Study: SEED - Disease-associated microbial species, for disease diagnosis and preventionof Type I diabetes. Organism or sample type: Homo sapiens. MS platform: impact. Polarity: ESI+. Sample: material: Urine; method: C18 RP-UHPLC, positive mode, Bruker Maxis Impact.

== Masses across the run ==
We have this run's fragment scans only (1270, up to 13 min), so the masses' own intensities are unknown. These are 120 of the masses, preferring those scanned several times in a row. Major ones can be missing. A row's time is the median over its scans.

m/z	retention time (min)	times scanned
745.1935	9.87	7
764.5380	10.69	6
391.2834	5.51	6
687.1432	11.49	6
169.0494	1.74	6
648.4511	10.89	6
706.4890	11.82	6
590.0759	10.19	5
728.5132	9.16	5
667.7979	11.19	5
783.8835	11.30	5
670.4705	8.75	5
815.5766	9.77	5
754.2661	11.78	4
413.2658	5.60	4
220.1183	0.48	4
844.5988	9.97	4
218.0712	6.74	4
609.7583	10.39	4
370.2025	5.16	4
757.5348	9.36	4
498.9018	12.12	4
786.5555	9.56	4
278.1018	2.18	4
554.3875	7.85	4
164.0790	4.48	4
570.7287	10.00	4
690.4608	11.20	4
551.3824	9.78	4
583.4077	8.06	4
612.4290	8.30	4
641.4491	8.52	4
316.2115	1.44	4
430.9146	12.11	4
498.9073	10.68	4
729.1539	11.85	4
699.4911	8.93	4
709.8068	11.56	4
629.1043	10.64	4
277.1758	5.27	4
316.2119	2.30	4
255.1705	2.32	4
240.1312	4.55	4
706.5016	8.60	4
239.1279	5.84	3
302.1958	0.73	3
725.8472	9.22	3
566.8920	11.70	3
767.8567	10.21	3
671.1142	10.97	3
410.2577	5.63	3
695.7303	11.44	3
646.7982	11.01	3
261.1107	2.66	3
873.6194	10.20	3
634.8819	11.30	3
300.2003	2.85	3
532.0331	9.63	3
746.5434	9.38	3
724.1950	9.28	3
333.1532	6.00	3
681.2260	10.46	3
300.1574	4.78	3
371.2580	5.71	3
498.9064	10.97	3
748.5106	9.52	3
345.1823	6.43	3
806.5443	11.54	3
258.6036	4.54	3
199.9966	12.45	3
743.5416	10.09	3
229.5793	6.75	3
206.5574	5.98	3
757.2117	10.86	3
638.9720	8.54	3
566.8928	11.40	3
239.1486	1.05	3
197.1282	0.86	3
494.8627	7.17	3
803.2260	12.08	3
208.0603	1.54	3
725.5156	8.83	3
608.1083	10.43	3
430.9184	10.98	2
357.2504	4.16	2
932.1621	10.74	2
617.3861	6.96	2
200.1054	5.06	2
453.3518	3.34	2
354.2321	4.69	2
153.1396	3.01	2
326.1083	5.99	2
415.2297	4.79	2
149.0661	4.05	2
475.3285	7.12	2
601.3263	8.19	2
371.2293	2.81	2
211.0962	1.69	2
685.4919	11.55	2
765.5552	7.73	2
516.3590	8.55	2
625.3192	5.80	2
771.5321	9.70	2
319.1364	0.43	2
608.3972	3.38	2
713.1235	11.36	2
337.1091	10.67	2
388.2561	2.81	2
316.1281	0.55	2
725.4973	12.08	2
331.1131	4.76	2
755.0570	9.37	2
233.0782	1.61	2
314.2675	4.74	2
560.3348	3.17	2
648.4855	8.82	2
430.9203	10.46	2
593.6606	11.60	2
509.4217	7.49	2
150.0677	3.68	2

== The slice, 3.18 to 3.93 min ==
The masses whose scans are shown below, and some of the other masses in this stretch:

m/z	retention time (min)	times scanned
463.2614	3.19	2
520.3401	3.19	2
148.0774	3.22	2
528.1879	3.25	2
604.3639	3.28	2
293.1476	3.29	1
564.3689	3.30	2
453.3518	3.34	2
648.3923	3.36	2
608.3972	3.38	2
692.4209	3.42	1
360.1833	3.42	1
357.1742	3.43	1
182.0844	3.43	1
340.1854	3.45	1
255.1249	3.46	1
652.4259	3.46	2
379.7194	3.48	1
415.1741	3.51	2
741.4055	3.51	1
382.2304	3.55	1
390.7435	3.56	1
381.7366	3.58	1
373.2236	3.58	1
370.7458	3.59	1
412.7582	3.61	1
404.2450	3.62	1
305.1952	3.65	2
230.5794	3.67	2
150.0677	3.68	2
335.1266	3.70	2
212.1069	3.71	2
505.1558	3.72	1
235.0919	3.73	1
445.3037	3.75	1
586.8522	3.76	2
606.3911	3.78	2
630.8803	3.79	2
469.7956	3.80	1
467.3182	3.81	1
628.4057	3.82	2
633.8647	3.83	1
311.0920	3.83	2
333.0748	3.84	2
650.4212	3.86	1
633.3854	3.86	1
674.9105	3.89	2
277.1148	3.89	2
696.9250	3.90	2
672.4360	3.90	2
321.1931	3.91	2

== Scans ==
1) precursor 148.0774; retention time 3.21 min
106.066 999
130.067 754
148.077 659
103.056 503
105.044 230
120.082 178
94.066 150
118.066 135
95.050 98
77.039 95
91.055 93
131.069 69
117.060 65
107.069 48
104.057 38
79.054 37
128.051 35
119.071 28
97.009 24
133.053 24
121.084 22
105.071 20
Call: Formula C9H9NO, ion [M+H]+. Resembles Indole-3-carbinol (OCc1c[nH]c2ccccc12) but not peak for peak; possibly an isomer. Class: Organoheterocyclic compounds / Indoles and derivatives.
Peak formulas, by exact mass:
130.067: C9H8N+ (loss of H2O)
118.066: C8H8N+ (loss of CH2O)
106.066: C7H8N+ (loss of C2H2O)
103.056: C8H7+ (loss of CH3NO)
94.066: C6H8N+ (loss of C3H2O)
77.039: C6H5+ (loss of C3H5NO)

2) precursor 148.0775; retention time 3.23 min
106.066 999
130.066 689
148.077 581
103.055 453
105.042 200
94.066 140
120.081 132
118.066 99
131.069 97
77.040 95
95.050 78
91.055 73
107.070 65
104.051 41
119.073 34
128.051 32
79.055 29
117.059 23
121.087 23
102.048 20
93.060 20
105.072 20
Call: Best ion formula, uncertain: C9H10NO+. This scan alone may not settle the call.
Peak formulas, by exact mass:
148.077: C9H10NO+ (precursor)
130.066: C9H8N+ (loss of H2O)
120.081: C8H10N+ (loss of CO)
118.066: C8H8N+ (loss of CH2O)
106.066: C7H8N+ (loss of C2H2O)
103.055: C8H7+ (loss of CH3NO)
95.050: C6H7O+ (loss of C3H3N)
94.066: C6H8N+ (loss of C3H2O)
91.055: C7H7+ (loss of C2H3NO)
77.040: C6H5+ (loss of C3H5NO)

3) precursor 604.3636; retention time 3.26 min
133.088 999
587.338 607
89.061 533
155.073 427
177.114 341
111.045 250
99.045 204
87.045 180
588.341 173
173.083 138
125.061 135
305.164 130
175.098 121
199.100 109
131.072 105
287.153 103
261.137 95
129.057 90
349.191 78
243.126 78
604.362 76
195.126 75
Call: Mass differences fit NH3 to 587.338. By mass alone: 111.045 C6H7O2+, 99.045 C5H7O2+, 89.061 C4H9O2+, 87.045 C4H7O2+. Formula candidates: C30H55NO9P+, score 0.19. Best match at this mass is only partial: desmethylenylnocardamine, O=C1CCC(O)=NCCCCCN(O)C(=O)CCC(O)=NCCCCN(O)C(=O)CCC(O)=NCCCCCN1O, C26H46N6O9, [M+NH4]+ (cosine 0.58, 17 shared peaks).

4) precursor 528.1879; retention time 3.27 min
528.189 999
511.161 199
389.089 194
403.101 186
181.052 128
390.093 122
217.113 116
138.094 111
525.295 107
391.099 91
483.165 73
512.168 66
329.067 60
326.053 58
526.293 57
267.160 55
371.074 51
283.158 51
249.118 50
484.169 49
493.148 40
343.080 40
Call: Mass differences fit NH3 to 511.161, H2O + NH3 to 493.148, CH3NO to 483.165. No confident formula. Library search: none.

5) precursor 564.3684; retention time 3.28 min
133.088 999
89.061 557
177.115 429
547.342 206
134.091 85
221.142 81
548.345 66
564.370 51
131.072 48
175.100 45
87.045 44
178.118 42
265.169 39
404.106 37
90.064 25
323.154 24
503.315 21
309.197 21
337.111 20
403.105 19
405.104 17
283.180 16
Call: Mass differences fit NH3 to 547.342. By mass alone: 89.061 C4H9O2+. No confident formula. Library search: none.

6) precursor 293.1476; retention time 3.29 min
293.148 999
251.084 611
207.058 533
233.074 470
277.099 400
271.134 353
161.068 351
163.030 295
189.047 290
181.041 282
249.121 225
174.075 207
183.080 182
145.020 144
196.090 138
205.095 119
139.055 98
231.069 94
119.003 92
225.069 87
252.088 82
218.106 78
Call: Best ion formula, uncertain: C13H22N2NaO4+. This scan alone may not settle the call. Much of the strong signal is not assigned to this ion.

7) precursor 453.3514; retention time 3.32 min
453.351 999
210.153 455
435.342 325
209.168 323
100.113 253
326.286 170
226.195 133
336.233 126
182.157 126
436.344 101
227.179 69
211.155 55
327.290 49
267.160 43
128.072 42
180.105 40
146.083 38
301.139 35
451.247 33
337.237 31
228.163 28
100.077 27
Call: Mass differences fit H2O to 435.342. By mass alone: 128.072 C6H10NO2+, 100.113 C6H14N+. No confident formula. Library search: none.

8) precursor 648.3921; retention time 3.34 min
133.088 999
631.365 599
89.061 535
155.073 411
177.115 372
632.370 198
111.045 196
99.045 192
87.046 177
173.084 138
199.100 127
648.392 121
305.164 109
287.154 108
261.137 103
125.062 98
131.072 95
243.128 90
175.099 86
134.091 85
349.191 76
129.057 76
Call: Mass differences fit NH3 to 631.365. By mass alone: 111.045 C6H7O2+, 99.045 C5H7O2+, 89.061 C4H9O2+, 87.046 C4H7O2+. No confident formula. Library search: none.

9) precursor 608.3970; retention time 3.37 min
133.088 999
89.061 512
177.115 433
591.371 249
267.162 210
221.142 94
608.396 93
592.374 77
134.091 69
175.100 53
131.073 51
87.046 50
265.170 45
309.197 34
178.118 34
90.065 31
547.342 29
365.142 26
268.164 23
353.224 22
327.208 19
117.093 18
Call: Mass differences fit NH3 to 591.371. By mass alone: 89.061 C4H9O2+. No confident formula. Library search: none.

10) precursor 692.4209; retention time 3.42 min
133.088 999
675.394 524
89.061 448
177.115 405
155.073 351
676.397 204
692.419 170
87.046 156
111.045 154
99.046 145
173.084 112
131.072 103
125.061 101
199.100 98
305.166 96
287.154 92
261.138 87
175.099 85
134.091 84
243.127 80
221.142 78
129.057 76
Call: Mass differences fit NH3 to 675.394. By mass alone: 125.061 C7H9O2+, 111.045 C6H7O2+, 89.061 C4H9O2+, 87.046 C4H7O2+. No confident formula. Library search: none.

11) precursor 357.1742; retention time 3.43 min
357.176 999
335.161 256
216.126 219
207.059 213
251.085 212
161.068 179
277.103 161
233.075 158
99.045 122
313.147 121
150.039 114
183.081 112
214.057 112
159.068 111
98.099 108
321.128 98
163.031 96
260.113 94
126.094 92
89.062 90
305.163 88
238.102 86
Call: By mass alone: 99.045 C5H7O2+. No confident formula. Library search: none.

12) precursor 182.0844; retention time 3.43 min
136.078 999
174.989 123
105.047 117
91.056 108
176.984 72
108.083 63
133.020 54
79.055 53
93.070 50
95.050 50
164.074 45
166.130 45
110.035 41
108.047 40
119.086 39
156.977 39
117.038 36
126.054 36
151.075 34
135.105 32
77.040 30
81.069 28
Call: Mass differences fit CH2O2 to 136.078. By mass alone: 95.050 C6H7O+. Formula candidates: C6H16NO3S+, score 0.32. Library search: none.

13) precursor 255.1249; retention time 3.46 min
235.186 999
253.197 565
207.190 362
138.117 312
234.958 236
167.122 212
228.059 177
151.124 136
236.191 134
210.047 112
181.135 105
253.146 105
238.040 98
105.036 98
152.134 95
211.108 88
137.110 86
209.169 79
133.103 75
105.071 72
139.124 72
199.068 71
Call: Best ion formula, uncertain: C13H19O5+. This scan alone may not settle the call. Much of the strong signal is not assigned to this ion.

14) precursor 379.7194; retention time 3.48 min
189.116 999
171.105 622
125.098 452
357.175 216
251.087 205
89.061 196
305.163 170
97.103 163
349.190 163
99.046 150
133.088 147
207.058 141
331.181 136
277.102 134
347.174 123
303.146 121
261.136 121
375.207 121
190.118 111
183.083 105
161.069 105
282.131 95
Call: By mass alone: 89.061 C4H9O2+. No confident formula. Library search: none.

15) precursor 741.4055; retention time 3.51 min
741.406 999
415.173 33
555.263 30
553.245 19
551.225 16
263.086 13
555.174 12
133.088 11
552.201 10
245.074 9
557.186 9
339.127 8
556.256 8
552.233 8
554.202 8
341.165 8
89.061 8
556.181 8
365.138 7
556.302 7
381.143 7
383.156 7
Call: By mass alone: 89.061 C4H9O2+. No confident formula. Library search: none.

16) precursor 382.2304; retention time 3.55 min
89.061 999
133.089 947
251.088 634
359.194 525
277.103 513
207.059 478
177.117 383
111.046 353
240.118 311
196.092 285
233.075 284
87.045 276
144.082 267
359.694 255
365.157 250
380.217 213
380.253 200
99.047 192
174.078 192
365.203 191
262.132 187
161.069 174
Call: Mass differences fit NH3 to 365.203. By mass alone: 87.045 C4H7O2+. No confident formula. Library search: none.

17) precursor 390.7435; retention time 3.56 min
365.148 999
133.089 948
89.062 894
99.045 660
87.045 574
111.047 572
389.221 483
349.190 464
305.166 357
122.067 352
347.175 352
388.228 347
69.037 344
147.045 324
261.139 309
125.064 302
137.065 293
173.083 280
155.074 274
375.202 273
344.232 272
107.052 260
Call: By mass alone: 99.045 C5H7O2+, 87.045 C4H7O2+. No confident formula. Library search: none.

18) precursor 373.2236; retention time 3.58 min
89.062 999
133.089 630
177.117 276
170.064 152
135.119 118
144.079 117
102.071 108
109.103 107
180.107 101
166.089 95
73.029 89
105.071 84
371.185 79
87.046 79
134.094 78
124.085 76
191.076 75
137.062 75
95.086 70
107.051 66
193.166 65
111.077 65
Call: Best ion formula, uncertain: C19H33O7+. Much of the strong signal is not assigned to this ion.

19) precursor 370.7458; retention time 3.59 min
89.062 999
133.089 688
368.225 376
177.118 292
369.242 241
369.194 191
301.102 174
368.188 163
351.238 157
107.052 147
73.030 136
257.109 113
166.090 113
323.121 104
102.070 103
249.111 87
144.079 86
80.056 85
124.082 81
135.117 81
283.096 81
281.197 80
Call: By mass alone: 135.117 C10H15+, 73.030 C3H5O2+. No confident formula. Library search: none.

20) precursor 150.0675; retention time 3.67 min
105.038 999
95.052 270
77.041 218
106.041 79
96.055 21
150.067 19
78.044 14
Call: Best ion formula, uncertain: C7H8N3O+. This scan alone may not settle the call. Much of the strong signal is not assigned to this ion.

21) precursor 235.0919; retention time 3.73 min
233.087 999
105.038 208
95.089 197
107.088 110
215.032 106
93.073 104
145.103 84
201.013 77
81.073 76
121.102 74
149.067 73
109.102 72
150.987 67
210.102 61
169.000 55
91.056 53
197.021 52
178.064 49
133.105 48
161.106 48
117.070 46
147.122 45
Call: By mass alone: 121.102 C9H13+, 109.102 C8H13+. No confident formula. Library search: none.

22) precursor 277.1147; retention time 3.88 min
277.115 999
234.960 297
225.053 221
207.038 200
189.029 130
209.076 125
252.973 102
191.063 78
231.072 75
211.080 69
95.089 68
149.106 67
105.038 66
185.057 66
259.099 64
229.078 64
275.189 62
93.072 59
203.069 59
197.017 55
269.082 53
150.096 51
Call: Mass differences fit C2H6O to 231.072. No confident formula. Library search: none.

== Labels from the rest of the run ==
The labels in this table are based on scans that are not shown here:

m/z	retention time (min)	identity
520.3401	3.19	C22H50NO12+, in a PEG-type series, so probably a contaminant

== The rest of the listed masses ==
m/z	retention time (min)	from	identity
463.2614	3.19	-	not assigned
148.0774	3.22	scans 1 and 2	tentatively Indole-3-carbinol or an isomer, C9H9NO [M+H]+
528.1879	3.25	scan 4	not assigned
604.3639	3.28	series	probably an ethoxylated polymer, one of a series 44.026 Da apart in neutral mass
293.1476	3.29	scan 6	tentatively C13H22N2NaO4+ (the spectrum may be mixed)
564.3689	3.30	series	probably an ethoxylated polymer, one of a series 44.026 Da apart in neutral mass
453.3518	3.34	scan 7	not assigned
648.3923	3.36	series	probably an ethoxylated polymer, one of a series 44.026 Da apart in neutral mass
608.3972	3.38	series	probably an ethoxylated polymer, one of a series 44.026 Da apart in neutral mass
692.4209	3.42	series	probably an ethoxylated polymer, one of a series 44.026 Da apart in neutral mass
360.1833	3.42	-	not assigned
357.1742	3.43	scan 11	not assigned
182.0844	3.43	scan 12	not assigned
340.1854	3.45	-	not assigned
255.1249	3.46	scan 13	tentatively C13H19O5+ (the spectrum may be mixed)
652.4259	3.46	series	probably an ethoxylated polymer, one of a series 44.026 Da apart in neutral mass
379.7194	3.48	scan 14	not assigned
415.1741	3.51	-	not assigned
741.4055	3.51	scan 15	not assigned
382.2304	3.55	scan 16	not assigned
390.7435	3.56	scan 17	not assigned
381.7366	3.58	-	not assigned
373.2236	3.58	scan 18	tentatively C19H33O7+ (the spectrum may be mixed)
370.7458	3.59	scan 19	not assigned
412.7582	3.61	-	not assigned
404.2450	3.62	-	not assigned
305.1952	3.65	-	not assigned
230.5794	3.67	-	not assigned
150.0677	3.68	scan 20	tentatively C7H8N3O+ (the spectrum may be mixed)
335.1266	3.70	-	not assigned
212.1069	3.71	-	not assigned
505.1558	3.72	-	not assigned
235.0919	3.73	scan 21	not assigned
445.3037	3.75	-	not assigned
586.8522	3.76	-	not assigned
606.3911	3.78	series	probably an ethoxylated polymer, one of a series 44.026 Da apart in neutral mass
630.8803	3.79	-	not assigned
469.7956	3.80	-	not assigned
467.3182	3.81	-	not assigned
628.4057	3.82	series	probably an ethoxylated polymer, one of a series 44.026 Da apart in neutral mass
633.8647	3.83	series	probably an ethoxylated polymer, one of a series 44.026 Da apart in neutral mass
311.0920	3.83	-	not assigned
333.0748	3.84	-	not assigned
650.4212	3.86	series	probably an ethoxylated polymer, one of a series 44.026 Da apart in neutral mass
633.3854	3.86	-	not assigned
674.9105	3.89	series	probably an ethoxylated polymer, one of a series 44.026 Da apart in neutral mass
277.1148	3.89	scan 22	not assigned
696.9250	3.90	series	probably an ethoxylated polymer, one of a series 44.026 Da apart in neutral mass
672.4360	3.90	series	probably an ethoxylated polymer, one of a series 44.026 Da apart in neutral mass
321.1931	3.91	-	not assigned